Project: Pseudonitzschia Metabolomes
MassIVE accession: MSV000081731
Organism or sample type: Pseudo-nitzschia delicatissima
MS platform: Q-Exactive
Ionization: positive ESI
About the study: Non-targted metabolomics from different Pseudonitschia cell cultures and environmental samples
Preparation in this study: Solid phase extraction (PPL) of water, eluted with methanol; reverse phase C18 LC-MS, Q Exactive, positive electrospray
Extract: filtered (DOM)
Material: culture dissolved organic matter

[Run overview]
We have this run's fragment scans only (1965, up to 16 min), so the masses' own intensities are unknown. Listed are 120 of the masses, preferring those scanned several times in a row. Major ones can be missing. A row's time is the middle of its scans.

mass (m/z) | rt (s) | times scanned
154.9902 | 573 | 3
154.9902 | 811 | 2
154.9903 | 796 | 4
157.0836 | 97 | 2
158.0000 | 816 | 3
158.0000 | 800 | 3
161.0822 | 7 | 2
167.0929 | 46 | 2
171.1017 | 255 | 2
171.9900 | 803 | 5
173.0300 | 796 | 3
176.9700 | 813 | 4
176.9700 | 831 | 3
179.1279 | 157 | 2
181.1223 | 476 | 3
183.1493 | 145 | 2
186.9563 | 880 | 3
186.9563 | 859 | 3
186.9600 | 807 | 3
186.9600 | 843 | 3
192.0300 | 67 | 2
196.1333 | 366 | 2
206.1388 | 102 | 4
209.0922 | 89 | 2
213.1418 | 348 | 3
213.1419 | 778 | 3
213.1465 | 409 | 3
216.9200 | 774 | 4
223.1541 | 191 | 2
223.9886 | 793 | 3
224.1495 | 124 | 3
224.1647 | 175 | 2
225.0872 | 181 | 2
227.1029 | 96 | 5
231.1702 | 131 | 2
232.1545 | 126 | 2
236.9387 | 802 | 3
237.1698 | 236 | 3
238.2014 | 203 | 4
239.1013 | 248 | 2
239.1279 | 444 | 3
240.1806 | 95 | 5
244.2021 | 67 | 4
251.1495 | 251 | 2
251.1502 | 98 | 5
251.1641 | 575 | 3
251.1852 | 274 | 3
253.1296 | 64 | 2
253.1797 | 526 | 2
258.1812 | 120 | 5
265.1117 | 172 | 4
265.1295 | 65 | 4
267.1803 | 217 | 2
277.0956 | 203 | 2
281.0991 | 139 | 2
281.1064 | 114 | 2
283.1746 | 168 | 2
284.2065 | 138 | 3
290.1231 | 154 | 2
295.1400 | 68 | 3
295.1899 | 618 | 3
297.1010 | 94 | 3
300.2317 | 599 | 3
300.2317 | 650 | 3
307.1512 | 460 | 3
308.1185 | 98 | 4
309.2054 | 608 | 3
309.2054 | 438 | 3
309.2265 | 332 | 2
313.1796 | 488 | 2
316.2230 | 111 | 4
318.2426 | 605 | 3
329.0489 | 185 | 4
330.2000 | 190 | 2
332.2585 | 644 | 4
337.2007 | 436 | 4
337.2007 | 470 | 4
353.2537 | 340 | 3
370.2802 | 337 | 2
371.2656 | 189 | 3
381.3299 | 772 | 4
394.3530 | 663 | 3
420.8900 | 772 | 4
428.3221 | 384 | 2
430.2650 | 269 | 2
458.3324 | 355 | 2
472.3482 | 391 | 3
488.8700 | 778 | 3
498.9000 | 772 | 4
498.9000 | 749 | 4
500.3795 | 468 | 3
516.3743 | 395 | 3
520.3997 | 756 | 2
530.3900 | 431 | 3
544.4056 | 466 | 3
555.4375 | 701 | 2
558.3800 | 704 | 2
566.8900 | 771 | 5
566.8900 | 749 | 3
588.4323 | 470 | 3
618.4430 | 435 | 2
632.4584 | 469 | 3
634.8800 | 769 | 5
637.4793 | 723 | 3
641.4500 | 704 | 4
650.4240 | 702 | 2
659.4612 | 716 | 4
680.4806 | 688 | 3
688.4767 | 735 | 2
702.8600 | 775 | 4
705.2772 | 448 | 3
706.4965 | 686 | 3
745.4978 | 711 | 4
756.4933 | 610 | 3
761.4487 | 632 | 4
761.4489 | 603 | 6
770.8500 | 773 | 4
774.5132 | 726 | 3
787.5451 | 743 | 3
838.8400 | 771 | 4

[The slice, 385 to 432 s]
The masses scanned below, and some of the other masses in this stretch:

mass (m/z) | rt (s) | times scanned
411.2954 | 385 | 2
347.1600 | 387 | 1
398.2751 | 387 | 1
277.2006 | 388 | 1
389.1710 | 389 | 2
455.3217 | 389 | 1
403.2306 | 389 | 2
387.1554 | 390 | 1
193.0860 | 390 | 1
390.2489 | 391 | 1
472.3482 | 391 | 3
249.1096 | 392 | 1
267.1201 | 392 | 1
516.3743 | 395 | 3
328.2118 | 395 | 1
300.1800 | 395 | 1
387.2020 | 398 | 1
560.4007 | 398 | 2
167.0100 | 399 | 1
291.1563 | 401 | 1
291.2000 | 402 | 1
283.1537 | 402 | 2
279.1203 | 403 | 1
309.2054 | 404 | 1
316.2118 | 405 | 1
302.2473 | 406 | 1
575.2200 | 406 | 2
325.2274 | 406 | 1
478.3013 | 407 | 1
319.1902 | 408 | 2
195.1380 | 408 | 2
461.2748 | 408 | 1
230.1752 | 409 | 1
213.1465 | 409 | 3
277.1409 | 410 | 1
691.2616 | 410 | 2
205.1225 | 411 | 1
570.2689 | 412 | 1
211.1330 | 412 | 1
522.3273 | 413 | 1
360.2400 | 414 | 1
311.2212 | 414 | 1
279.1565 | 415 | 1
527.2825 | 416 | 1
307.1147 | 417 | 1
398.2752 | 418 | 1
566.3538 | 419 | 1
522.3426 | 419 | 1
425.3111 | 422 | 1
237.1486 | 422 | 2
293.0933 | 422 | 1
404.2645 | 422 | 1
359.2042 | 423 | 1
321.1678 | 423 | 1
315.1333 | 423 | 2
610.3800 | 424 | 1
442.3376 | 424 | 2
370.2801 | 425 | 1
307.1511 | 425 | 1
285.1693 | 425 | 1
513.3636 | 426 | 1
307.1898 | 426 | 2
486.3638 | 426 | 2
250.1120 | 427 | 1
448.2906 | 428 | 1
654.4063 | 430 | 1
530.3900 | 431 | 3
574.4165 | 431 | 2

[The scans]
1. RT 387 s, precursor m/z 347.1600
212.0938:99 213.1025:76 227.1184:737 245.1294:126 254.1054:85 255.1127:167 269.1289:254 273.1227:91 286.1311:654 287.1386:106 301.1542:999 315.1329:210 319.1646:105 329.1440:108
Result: Ion C18H23N2O5+, likely [M+H]+ of C18H22N2O5; structure open. Confidence 0.76.
Annotated peaks:
- 213.1025 = C13H13N2O+ (C5H10O4 lost)
- 227.1184 = C14H15N2O+ (C4H8O4 lost)
- 245.1294 = C14H17N2O2+ (C4H6O3 lost)
- 255.1127 = C15H15N2O2+ (C3H8O3 lost)
- 269.1289 = C16H17N2O2+ (C2H6O3 lost)
- 273.1227 = C15H17N2O3+ (C3H6O2 lost)
- 286.1311 = C16H18N2O3+•
- 287.1386 = C16H19N2O3+ (C2H4O2 lost)
- 301.1542 = C17H21N2O3+ (CH2O2 lost)
- 319.1646 = C17H23N2O4+ (CO lost)

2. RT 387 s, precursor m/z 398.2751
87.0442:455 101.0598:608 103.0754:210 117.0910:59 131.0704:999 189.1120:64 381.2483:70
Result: Ion C18H40NO8+, likely [M+NH4]+ of C18H36O8; structure open. Confidence 0.98.
Annotated peaks:
- 87.0442 = C4H7O2+
- 101.0598 = C5H9O2+
- 103.0754 = C5H11O2+
- 117.0910 = C6H13O2+
- 131.0704 = C6H11O3+
- 189.1120 = C9H17O4+
- 381.2483 = C18H37O8+ (NH3 lost)

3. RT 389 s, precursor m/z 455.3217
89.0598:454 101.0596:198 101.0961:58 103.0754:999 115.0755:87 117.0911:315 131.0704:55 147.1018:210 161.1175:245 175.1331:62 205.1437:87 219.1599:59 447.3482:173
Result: Ion C22H47O9+, likely [M+H]+ of C22H46O9; structure open. Confidence 0.96. Class: Organooxygen compounds.
Chance of each structure for C22H46O9 [M+H]+:
- OCCCOCCCOCCCOCCCOCCCOCCCOCCOCCO (in silico): 6%
- CC(CO)OCC(C)OCC(C)OCC(C)OCC(C)OCC(C)OCCOCCO (in silico): 5%
- other: 89%
Annotated peaks:
- 89.0598 = C4H9O2+
- 101.0596 = C5H9O2+
- 101.0961 = C6H13O+
- 103.0754 = C5H11O2+
- 115.0755 = C6H11O2+
- 117.0911 = C6H13O2+
- 131.0704 = C6H11O3+
- 147.1018 = C7H15O3+
- 161.1175 = C8H17O3+
- 175.1331 = C9H19O3+
- 205.1437 = C10H21O4+
- 219.1599 = C11H23O4+

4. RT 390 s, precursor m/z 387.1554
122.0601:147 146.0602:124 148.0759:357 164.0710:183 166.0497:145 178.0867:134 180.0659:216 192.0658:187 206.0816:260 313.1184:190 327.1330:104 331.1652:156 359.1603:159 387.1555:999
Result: Ion C20H23N2O6+, likely [M+H]+ of C20H22N2O6; structure open. Confidence 0.76.
Annotated peaks:
- 122.0601 = C7H8NO+
- 146.0602 = C9H8NO+
- 148.0759 = C9H10NO+
- 164.0710 = C9H10NO2+
- 166.0497 = C8H8NO3+
- 178.0867 = C10H12NO2+
- 180.0659 = C9H10NO3+
- 192.0658 = C10H10NO3+ (C10H13NO3 lost)
- 206.0816 = C11H12NO3+ (C9H11NO3 lost)
- 313.1184 = C17H17N2O4+ (C3H6O2 lost)
- 327.1330 = C18H19N2O4+ (C2H4O2 lost)
- 331.1652 = C18H23N2O4+ (C2O2 lost)
- 359.1603 = C19H23N2O5+ (CO lost)
- 387.1555 = C20H23N2O6+ precursor

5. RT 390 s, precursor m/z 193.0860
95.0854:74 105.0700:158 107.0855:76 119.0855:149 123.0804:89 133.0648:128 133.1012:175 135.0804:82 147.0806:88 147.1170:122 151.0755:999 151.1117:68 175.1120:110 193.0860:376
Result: Ion formula C11H13O3+; adduct and structure open. Confidence 1.00.
Annotated peaks:
- 95.0854 = C7H11+ (C4H2O3 lost)
- 105.0700 = C8H9+ (C3H4O3 lost)
- 107.0855 = C8H11+ (C3H2O3 lost)
- 119.0855 = C9H11+ (C2H2O3 lost)
- 123.0804 = C8H11O+ (C3H2O2 lost)
- 133.0648 = C9H9O+ (C2H4O2 lost)
- 135.0804 = C9H11O+ (C2H2O2 lost)
- 147.0806 = C10H11O+ (CH2O2 lost)
- 151.0755 = C9H11O2+ (C2H2O lost)
- 193.0860 = C11H13O3+ precursor

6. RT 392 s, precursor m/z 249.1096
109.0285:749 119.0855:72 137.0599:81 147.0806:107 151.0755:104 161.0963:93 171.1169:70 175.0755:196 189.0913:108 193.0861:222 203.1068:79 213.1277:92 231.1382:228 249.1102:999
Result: Ion C12H18NaO4+, likely [M+Na]+ of C12H18O4; structure open. Confidence 0.91.
Annotated peaks:
- 109.0285 = C6H5O2+ (C6H13NaO2 lost)
- 119.0855 = C9H11+ (C3H7NaO4 lost)
- 137.0599 = C8H9O2+ (C4H9NaO2 lost)
- 147.0806 = C10H11O+
- 151.0755 = C9H11O2+ (C3H7NaO2 lost)
- 161.0963 = C11H13O+
- 175.0755 = C11H11O2+
- 189.0913 = C12H13O2+
- 193.0861 = C11H13O3+
- 249.1102 = C12H18NaO4+ precursor

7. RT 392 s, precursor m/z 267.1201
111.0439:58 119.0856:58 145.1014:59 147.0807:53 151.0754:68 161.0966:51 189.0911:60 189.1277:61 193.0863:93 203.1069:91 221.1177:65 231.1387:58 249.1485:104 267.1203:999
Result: Ion formula C12H20NaO5+; adduct and structure open. Another ion of the same compound would help confirm this. Confidence 0.95.
Annotated peaks:
- 111.0439 = C6H7O2+ (C6H13NaO3 lost)
- 119.0856 = C9H11+
- 145.1014 = C11H13+
- 147.0807 = C10H11O+
- 151.0754 = C9H11O2+
- 161.0966 = C11H13O+
- 189.0911 = C12H13O2+
- 193.0863 = C11H13O3+
- 267.1203 = C12H20NaO5+ precursor

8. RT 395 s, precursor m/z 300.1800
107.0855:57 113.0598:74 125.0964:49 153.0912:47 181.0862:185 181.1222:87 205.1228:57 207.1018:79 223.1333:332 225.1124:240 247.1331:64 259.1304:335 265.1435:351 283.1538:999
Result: Ion C15H26NO5+, likely [M+NH4]+ of C15H22O5; structure open. Confidence 0.98.
Annotated peaks:
- 107.0855 = C8H11+ (C7H15NO5 lost)
- 113.0598 = C6H9O2+ (C9H17NO3 lost)
- 125.0964 = C8H13O+ (C7H13NO4 lost)
- 153.0912 = C9H13O2+ (C6H13NO3 lost)
- 181.0862 = C10H13O3+ (C5H13NO2 lost)
- 181.1222 = C11H17O2+ (C4H9NO3 lost)
- 205.1228 = C13H17O2+
- 207.1018 = C12H15O3+
- 223.1333 = C13H19O3+ (C2H7NO2 lost)
- 225.1124 = C12H17O4+ (C3H9NO lost)
- 247.1331 = C15H19O3+ (2 H2O + NH3 lost)
- 265.1435 = C15H21O4+ (H2O + NH3 lost)
- 283.1538 = C15H23O5+ (NH3 lost)

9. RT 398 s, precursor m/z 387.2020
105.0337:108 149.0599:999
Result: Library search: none. Candidate ion formulas, none certain: C19H31O8+ 0.88. Assuming C19H31O8+: fragment formulas: 149.0599 C9H9O2+, 105.0337 C7H5O+.

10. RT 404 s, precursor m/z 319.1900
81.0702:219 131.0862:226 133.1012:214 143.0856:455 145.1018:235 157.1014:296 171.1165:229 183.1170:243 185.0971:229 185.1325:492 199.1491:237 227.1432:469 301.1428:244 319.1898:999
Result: Ion formula C19H27O4+; adduct and structure open. Confidence 1.00.
Annotated peaks:
- 81.0702 = C6H9+
- 131.0862 = C10H11+ (C9H16O4 lost)
- 133.1012 = C10H13+ (C9H14O4 lost)
- 143.0856 = C11H11+ (C8H16O4 lost)
- 145.1018 = C11H13+ (C8H14O4 lost)
- 157.1014 = C12H13+ (C7H14O4 lost)
- 171.1165 = C13H15+ (C6H12O4 lost)
- 183.1170 = C14H15+ (C5H12O4 lost)
- 185.0971 = C13H13O+ (C6H14O3 lost)
- 185.1325 = C14H17+ (C5H10O4 lost)
- 199.1491 = C15H19+ (C4H8O4 lost)
- 227.1432 = C16H19O+ (C3H8O3 lost)
- 319.1898 = C19H27O4+ precursor

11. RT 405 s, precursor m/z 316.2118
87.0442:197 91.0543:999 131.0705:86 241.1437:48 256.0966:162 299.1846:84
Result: Ion formula C16H30NO5+; adduct and structure open. Confidence 0.99.
Annotated peaks:
- 87.0442 = C4H7O2+
- 91.0543 = C7H7+
- 131.0705 = C6H11O3+ (C10H19NO2 lost)
- 241.1437 = C13H21O4+ (C3H9NO lost)
- 299.1846 = C16H27O5+ (NH3 lost)

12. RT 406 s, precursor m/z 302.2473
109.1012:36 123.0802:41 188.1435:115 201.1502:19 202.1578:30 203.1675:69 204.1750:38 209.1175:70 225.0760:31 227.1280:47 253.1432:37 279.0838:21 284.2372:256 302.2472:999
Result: Ion formula probably C20H32NO+. Confidence 0.90.
Chance of each structure for C20H31NO [M+H]+:
- CC12CCC3C(CCC4CC(O)CCC43C)C1CCC2C#N: 18%
- CC12CC(O)C3C(CCC4CCCCC43C)C1CCC2C#N: 12%
- CC12CCC3C(CCC4(C)C(C#N)CCC34)C1CCC(O)C2: 6%
- other: 64%
Annotated peaks:
- 109.1012 = C8H13+ (C12H19NO lost)
- 123.0802 = C8H11O+ (C12H21N lost)
- 188.1435 = C13H18N+ (C7H14O lost)
- 203.1675 = C14H21N+•
- 204.1750 = C14H22N+ (C6H10O lost)
- 284.2372 = C20H30N+ (H2O lost)
- 302.2472 = C20H32NO+ precursor

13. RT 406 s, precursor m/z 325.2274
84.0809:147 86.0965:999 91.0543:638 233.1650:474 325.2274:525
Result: C21H29N2O, seen as [M]+. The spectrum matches Denatonium, CC[N+](CC)(CC(=O)Nc1c(C)cccc1C)Cc1ccccc1 (MSI level 2). Compound class: Organic acids and derivatives / Carboxylic acids and derivatives.
Annotated peaks:
- 84.0809 = C5H10N+
- 86.0965 = C5H12N+
- 91.0543 = C7H7+ benzyl/tropylium
- 233.1650 = C14H21N2O+ (C7H8 lost)
- 325.2274 = C21H29N2O+ precursor

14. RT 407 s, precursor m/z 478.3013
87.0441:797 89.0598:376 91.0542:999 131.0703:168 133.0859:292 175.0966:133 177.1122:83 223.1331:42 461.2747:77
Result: Tentatively OCCOCCOCCOCCOCCOCCOCCOCCOCc1ccccc1 (C23H40O9, [M+NH4]+). Confidence 0.63. Class: Benzene and substituted derivatives.
Chance of each structure for C23H40O9 [M+NH4]+:
- OCCOCCOCCOCCOCCOCCOCCOCCOCc1ccccc1: 63%
- OCCOCCOCCOCCOCCOCCOCCOCC(O)Cc1ccccc1: 3%
- other: 34%
Annotated peaks:
- 87.0441 = C4H7O2+
- 89.0598 = C4H9O2+
- 91.0542 = C7H7+
- 131.0703 = C6H11O3+
- 133.0859 = C6H13O3+
- 175.0966 = C8H15O4+
- 177.1122 = C8H17O4+
- 223.1331 = C13H19O3+
- 461.2747 = C23H41O9+ (NH3 lost)

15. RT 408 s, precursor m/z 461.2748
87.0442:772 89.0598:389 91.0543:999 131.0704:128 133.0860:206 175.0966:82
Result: Appears at about the same time as scan 14, and together they fit one molecule, C23H40O9, as [M+NH4]+ there and [M+H]+ here. So this ion is probably C23H41O9+.
Chance of each structure for C23H40O9 [M+H]+:
- OCCOCCOCCOCCOCCOCCOCCOCCOCc1ccccc1: 45%
- OCCOCCOCCOCCOCCOCCOCCOCC(O)Cc1ccccc1: 4%
- other: 51%
Annotated peaks:
- 87.0442 = C4H7O2+
- 89.0598 = C4H9O2+
- 91.0543 = C7H7+
- 131.0704 = C6H11O3+
- 133.0860 = C6H13O3+
- 175.0966 = C8H15O4+

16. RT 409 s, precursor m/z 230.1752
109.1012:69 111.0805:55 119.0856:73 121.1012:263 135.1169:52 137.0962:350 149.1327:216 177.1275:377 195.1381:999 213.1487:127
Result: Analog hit: 2-((1S)-1-Hydroxypentyl)-4-methoxy-2,3-dihydropyran-6-one | CCCCC(O)C1CC(OC)=CC(=O)O1 | [M+NH4]+ | delta -1.9793 | +CH2 -O. 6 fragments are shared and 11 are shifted. Formula C12H20O3, [M+NH4]+. The link is tentative.
Annotated peaks:
- 109.1012 = C8H13+ (C4H11NO3 lost)
- 111.0805 = C7H11O+ (C5H13NO2 lost)
- 119.0856 = C9H11+
- 121.1012 = C9H13+
- 135.1169 = C10H15+
- 137.0962 = C9H13O+
- 149.1327 = C11H17+
- 177.1275 = C12H17O+ (2 H2O + NH3 lost)
- 195.1381 = C12H19O2+ (H2O + NH3 lost)
- 213.1487 = C12H21O3+ (NH3 lost)

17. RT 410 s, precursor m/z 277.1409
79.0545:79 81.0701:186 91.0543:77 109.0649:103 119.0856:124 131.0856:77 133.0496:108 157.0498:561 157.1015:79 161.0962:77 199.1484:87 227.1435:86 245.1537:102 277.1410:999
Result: Ion C14H22NaO4+, likely [M+Na]+ of C14H22O4; structure open. Confidence 0.72.
Annotated peaks:
- 79.0545 = C6H7+ (C8H15NaO4 lost)
- 81.0701 = C6H9+ (C8H13NaO4 lost)
- 91.0543 = C7H7+ (C7H15NaO4 lost)
- 109.0649 = C7H9O+ (C7H13NaO3 lost)
- 119.0856 = C9H11+ (C5H11NaO4 lost)
- 131.0856 = C10H11+
- 133.0496 = C5H9O4+ (C9H13Na lost)
- 157.0498 = C7H9O4+ (C7H13Na lost)
- 157.1015 = C12H13+
- 161.0962 = C11H13O+
- 277.1410 = C14H22NaO4+ precursor

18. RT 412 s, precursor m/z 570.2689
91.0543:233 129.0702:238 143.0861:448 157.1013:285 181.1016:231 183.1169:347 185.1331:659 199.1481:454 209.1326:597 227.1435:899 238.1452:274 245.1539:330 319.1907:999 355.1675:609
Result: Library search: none. Formula: undetermined. Low-mass fragments fit 157.1013 C12H13+, 143.0861 C11H11+, 129.0702 C10H9+, 91.0543 C7H7+.

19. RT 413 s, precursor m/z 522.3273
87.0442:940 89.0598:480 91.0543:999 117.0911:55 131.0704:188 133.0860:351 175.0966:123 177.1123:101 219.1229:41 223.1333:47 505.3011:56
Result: [M+NH4]+ of C25H44O10, probably OCCOCCOCCOCCOCCOCCOCCOCCOCCOCc1ccccc1. Confidence 0.74. Class: Benzene and substituted derivatives.
Chance of each structure for C25H44O10 [M+NH4]+:
- OCCOCCOCCOCCOCCOCCOCCOCCOCCOCc1ccccc1: 74%
- other: 26%
Annotated peaks:
- 87.0442 = C4H7O2+
- 89.0598 = C4H9O2+
- 91.0543 = C7H7+ benzyl/tropylium
- 117.0911 = C6H13O2+
- 131.0704 = C6H11O3+
- 133.0860 = C6H13O3+
- 175.0966 = C8H15O4+
- 177.1123 = C8H17O4+
- 219.1229 = C10H19O5+
- 223.1333 = C13H19O3+
- 505.3011 = C25H45O10+ (NH3 lost)

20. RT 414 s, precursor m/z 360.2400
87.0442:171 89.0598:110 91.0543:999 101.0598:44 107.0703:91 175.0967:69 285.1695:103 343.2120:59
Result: Ion C18H34NO6+, likely [M+NH4]+ of C18H30O6; structure open. Confidence 0.97. Class: Benzene and substituted derivatives.
Annotated peaks:
- 87.0442 = C4H7O2+
- 89.0598 = C4H9O2+
- 91.0543 = C7H7+
- 101.0598 = C5H9O2+
- 107.0703 = C4H11O3+
- 175.0967 = C8H15O4+ (C10H19NO2 lost)
- 285.1695 = C15H25O5+ (C3H9NO lost)
- 343.2120 = C18H31O6+ (NH3 lost)

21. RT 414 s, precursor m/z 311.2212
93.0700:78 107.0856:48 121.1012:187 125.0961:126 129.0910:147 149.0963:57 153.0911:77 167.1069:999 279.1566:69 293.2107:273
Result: Ion formula C18H31O4+; adduct and structure open. Confidence 0.98.
Annotated peaks:
- 93.0700 = C7H9+
- 107.0856 = C8H11+
- 121.1012 = C9H13+ (C9H18O4 lost)
- 125.0961 = C8H13O+ (C10H18O3 lost)
- 129.0910 = C7H13O2+ (C11H18O2 lost)
- 149.0963 = C10H13O+ (C8H18O3 lost)
- 153.0911 = C9H13O2+ (C9H18O2 lost)
- 167.1069 = C10H15O2+ (C8H16O2 lost)
- 293.2107 = C18H29O3+ (H2O lost)

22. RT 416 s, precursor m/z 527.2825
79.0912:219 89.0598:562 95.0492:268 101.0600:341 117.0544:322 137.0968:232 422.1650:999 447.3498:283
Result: Comes out with scan 19, and together they fit one molecule, C25H44O10, as [M+NH4]+ there and [M+Na]+ here. Going by this scan only: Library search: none. Formula: undetermined. Low-mass fragments fit 137.0968 C9H13O+, 117.0544 C5H9O3+, 101.0600 C5H9O2+, 95.0492 C6H7O+, 89.0598 C4H9O2+.

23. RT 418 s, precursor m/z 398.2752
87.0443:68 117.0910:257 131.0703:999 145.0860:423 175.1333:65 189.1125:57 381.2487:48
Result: Ion C18H40NO8+, likely [M+NH4]+ of C18H36O8; structure open. Confidence 0.94.
Annotated peaks:
- 87.0443 = C4H7O2+
- 117.0910 = C6H13O2+
- 131.0703 = C6H11O3+
- 145.0860 = C7H13O3+
- 175.1333 = C9H19O3+
- 189.1125 = C9H17O4+
- 381.2487 = C18H37O8+ (NH3 lost)

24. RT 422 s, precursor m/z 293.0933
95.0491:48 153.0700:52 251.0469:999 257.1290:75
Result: Ion C15H18O4P+, likely [M+H]+ of C15H17O4P; structure open. Confidence 0.94. Class: Organic phosphoric acids and derivatives.
Chance of each structure for C15H17O4P [M+H]+:
- Isopropyl diphenyl phosphate, CC(C)OP(=O)(Oc1ccccc1)Oc1ccccc1: 32%
- other: 68%
Annotated peaks:
- 95.0491 = C6H7O+ (C9H11O3P lost)
- 153.0700 = C12H9+ (C3H9O4P lost)
- 251.0469 = C12H12O4P+ (C3H6 lost)

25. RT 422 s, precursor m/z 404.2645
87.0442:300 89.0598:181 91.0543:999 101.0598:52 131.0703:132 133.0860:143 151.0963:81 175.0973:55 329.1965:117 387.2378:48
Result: Ion C20H38NO7+, likely [M+NH4]+ of C20H34O7; structure open. Confidence 0.98. Class: Benzene and substituted derivatives.
Annotated peaks:
- 87.0442 = C4H7O2+
- 89.0598 = C4H9O2+
- 91.0543 = C7H7+
- 101.0598 = C5H9O2+
- 131.0703 = C6H11O3+
- 133.0860 = C6H13O3+
- 151.0963 = C6H15O4+
- 175.0973 = C8H15O4+
- 329.1965 = C17H29O6+ (C3H9NO lost)
- 387.2378 = C20H35O7+ (NH3 lost)

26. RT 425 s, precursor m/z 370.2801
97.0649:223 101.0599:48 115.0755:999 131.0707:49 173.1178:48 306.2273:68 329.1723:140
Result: Ion formula probably C17H40NO7+. The call may need more than this one scan. Confidence 0.58.
Annotated peaks:
- 97.0649 = C6H9O+
- 101.0599 = C5H9O2+
- 115.0755 = C6H11O2+
- 131.0707 = C6H11O3+
- 173.1178 = C9H17O3+
- 306.2273 = C15H32NO5+

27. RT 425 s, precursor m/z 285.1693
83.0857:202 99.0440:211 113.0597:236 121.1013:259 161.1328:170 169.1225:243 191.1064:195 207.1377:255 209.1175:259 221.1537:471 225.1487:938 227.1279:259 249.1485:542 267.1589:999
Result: Ion formula C15H25O5+; adduct and structure open. Confidence 1.00.
Annotated peaks:
- 83.0857 = C6H11+
- 99.0440 = C5H7O2+ (C10H18O3 lost)
- 113.0597 = C6H9O2+ (C9H16O3 lost)
- 121.1013 = C9H13+ (C6H12O5 lost)
- 161.1328 = C12H17+ (C3H8O5 lost)
- 169.1225 = C10H17O2+ (C5H8O3 lost)
- 191.1064 = C12H15O2+
- 207.1377 = C13H19O2+ (C2H6O3 lost)
- 209.1175 = C12H17O3+ (C3H8O2 lost)
- 221.1537 = C14H21O2+ (CH2O2 + H2O lost)
- 225.1487 = C13H21O3+ (C2H4O2 lost)
- 227.1279 = C12H19O4+ (C3H6O lost)
- 249.1485 = C15H21O3+ (2 H2O lost)
- 267.1589 = C15H23O4+ (H2O lost)

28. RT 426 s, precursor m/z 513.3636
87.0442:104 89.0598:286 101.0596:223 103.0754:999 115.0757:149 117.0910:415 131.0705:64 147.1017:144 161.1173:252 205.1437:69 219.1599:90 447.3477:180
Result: Ion C25H53O10+, likely [M+H]+ of C25H52O10; structure open. Confidence 0.95.
Annotated peaks:
- 87.0442 = C4H7O2+
- 89.0598 = C4H9O2+
- 101.0596 = C5H9O2+
- 103.0754 = C5H11O2+
- 115.0757 = C6H11O2+
- 117.0910 = C6H13O2+
- 131.0705 = C6H11O3+
- 147.1017 = C7H15O3+
- 161.1173 = C8H17O3+
- 205.1437 = C10H21O4+
- 219.1599 = C11H23O4+

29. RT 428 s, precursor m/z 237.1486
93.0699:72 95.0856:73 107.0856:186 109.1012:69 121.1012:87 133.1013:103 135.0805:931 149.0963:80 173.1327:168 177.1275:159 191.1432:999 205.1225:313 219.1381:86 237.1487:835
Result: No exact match. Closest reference: Terrecyclic Acid, C=C1C(=O)CC2C3CCC(C(=O)O)C12CC3(C)C ([M+H]+ 249.1485), shifted by -12.0000 (-C). 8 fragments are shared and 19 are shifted. That gives C14H20O3 ([M+H]+). The formula is firmer than the structure.
Annotated peaks:
- 93.0699 = C7H9+ (C7H12O3 lost)
- 95.0856 = C7H11+ (C7H10O3 lost)
- 107.0856 = C8H11+ (C6H10O3 lost)
- 109.1012 = C8H13+ (C6H8O3 lost)
- 121.1012 = C9H13+ (C5H8O3 lost)
- 133.1013 = C10H13+ (C4H8O3 lost)
- 135.0805 = C9H11O+ (C5H10O2 lost)
- 149.0963 = C10H13O+ (C4H8O2 lost)
- 173.1327 = C13H17+ (CH2O2 + H2O lost)
- 177.1275 = C12H17O+ (C2H4O2 lost)
- 191.1432 = C13H19O+ (CH2O2 lost)
- 219.1381 = C14H19O2+ (H2O lost)
- 237.1487 = C14H21O3+ precursor

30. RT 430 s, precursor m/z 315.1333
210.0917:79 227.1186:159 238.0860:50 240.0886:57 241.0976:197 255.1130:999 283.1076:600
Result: Ion formula C17H19N2O4+; adduct and structure open. Possibly formed in the source. Confidence 1.00.
Annotated peaks:
- 210.0917 = C14H12NO+ (C3H7NO3 lost)
- 227.1186 = C14H15N2O+ (C3H4O3 lost)
- 238.0860 = C15H12NO2+ (C2H7NO2 lost)
- 241.0976 = C14H13N2O2+ (C3H6O2 lost)
- 255.1130 = C15H15N2O2+ (C2H4O2 lost)
- 283.1076 = C16H15N2O3+ (CH4O lost)

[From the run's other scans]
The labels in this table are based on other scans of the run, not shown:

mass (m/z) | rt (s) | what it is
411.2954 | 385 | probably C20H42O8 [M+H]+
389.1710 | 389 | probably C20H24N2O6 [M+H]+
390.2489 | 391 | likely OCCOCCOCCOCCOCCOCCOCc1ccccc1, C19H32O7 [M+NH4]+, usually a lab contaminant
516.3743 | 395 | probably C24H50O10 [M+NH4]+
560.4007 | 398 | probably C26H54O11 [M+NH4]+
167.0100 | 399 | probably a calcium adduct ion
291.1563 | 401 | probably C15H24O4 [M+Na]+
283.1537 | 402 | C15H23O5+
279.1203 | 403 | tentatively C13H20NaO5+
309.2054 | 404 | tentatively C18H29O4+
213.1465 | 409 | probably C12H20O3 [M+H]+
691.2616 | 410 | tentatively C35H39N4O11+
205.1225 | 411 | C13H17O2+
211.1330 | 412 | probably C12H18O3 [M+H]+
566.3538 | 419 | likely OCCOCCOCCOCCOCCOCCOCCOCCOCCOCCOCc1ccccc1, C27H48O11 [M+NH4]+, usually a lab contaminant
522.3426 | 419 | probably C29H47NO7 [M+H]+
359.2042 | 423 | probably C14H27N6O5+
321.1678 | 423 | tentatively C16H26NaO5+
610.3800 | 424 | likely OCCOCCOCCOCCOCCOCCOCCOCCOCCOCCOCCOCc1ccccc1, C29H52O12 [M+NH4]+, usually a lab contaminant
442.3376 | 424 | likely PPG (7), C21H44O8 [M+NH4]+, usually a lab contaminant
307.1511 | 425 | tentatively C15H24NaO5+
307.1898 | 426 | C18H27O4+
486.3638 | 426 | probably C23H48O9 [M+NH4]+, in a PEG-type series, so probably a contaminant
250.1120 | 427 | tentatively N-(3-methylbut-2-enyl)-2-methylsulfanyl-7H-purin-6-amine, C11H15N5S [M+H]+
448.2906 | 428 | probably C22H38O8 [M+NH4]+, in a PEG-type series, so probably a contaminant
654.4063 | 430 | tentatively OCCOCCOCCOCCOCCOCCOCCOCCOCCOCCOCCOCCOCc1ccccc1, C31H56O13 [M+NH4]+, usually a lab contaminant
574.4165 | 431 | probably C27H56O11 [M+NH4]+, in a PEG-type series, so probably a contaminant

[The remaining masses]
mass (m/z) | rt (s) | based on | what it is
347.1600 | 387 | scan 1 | probably C18H22N2O5 [M+H]+
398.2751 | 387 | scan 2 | probably C18H36O8 [M+NH4]+
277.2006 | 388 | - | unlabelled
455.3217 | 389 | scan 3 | probably C22H46O9 [M+H]+
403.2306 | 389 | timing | probably [M+Na]+ of the molecule that gives 398.2751 (C18H36O8)
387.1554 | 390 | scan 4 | probably C20H22N2O6 [M+H]+
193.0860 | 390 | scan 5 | C11H13O3+
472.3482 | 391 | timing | probably [M+NH4]+ of the molecule that gives 455.3217 (C22H46O9)
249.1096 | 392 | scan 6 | probably C12H18O4 [M+Na]+
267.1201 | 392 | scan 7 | probably C12H20NaO5+
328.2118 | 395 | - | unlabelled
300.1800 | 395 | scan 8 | probably C15H22O5 [M+NH4]+
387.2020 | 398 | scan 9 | unlabelled
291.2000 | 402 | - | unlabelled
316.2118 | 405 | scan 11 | C16H30NO5+
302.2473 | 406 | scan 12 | tentatively C20H32NO+
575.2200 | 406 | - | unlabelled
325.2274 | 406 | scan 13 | putatively Denatonium, C21H29N2O [M]+, usually a lab contaminant
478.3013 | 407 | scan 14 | tentatively OCCOCCOCCOCCOCCOCCOCCOCCOCc1ccccc1, C23H40O9 [M+NH4]+, usually a lab contaminant
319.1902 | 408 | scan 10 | C19H27O4+
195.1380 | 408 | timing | probably [M+H-H2O]+ of the molecule that gives 230.1752 (C12H20O3)
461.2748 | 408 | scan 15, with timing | probably [M+H]+ of the molecule that gives 478.3013 (tentatively OCCOCCOCCOCCOCCOCCOCCOCCOCc1ccccc1), usually a lab contaminant
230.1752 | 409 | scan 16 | probably C12H20O3 [M+NH4]+
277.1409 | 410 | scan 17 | probably C14H22O4 [M+Na]+
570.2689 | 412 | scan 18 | unlabelled
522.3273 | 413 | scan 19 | likely OCCOCCOCCOCCOCCOCCOCCOCCOCCOCc1ccccc1, C25H44O10 [M+NH4]+, usually a lab contaminant
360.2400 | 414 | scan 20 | probably C18H30O6 [M+NH4]+
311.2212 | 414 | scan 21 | C18H31O4+
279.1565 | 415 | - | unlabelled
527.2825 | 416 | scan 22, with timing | probably [M+Na]+ of the molecule that gives 522.3273 (likely OCCOCCOCCOCCOCCOCCOCCOCCOCCOCc1ccccc1), usually a lab contaminant
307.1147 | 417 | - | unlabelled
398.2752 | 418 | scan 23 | probably C18H36O8 [M+NH4]+
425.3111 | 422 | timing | probably [M+H]+ of the molecule that gives 442.3376 (likely PPG (7)), usually a lab contaminant
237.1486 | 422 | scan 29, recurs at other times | probably C14H20O3 [M+H]+ (perhaps background, or a peak's tail)
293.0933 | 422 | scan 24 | probably C15H17O4P [M+H]+
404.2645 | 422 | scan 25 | probably C20H34O7 [M+NH4]+, in a PEG-type series, so probably a contaminant
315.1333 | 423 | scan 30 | C17H19N2O4+
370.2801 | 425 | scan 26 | tentatively C17H40NO7+
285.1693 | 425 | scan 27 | C15H25O5+
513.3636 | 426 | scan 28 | probably C25H52O10 [M+H]+
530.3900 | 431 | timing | probably [M+NH4]+ of the molecule that gives 513.3636 (C25H52O10)

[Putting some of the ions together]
- At 387 s, 2 masses probably come from one molecule, C18H36O8: 398.2751 [M+NH4]+ and 403.2306 [M+Na]+.
- At 389 s, 2 masses probably come from one molecule, C22H46O9: 455.3217 [M+H]+ and 472.3482 [M+NH4]+.
- At 407 s, 2 masses probably come from one molecule, tentatively OCCOCCOCCOCCOCCOCCOCCOCCOCc1ccccc1 (C23H40O9), usually a lab contaminant: 478.3013 [M+NH4]+ and 461.2748 [M+H]+.
- At 409 s, 2 masses probably come from one molecule, C12H20O3: 230.1752 [M+NH4]+ and 195.1380 [M+H-H2O]+.
- At 413 s, 2 masses probably come from one molecule, likely OCCOCCOCCOCCOCCOCCOCCOCCOCCOCc1ccccc1 (C25H44O10), usually a lab contaminant: 522.3273 [M+NH4]+ and 527.2825 [M+Na]+.
- At 424 s, 2 masses probably come from one molecule, likely PPG (7) (C21H44O8), usually a lab contaminant: 442.3376 [M+NH4]+ and 425.3111 [M+H]+.
- At 426 s, 2 masses probably come from one molecule, C25H52O10: 513.3636 [M+H]+ and 530.3900 [M+NH4]+.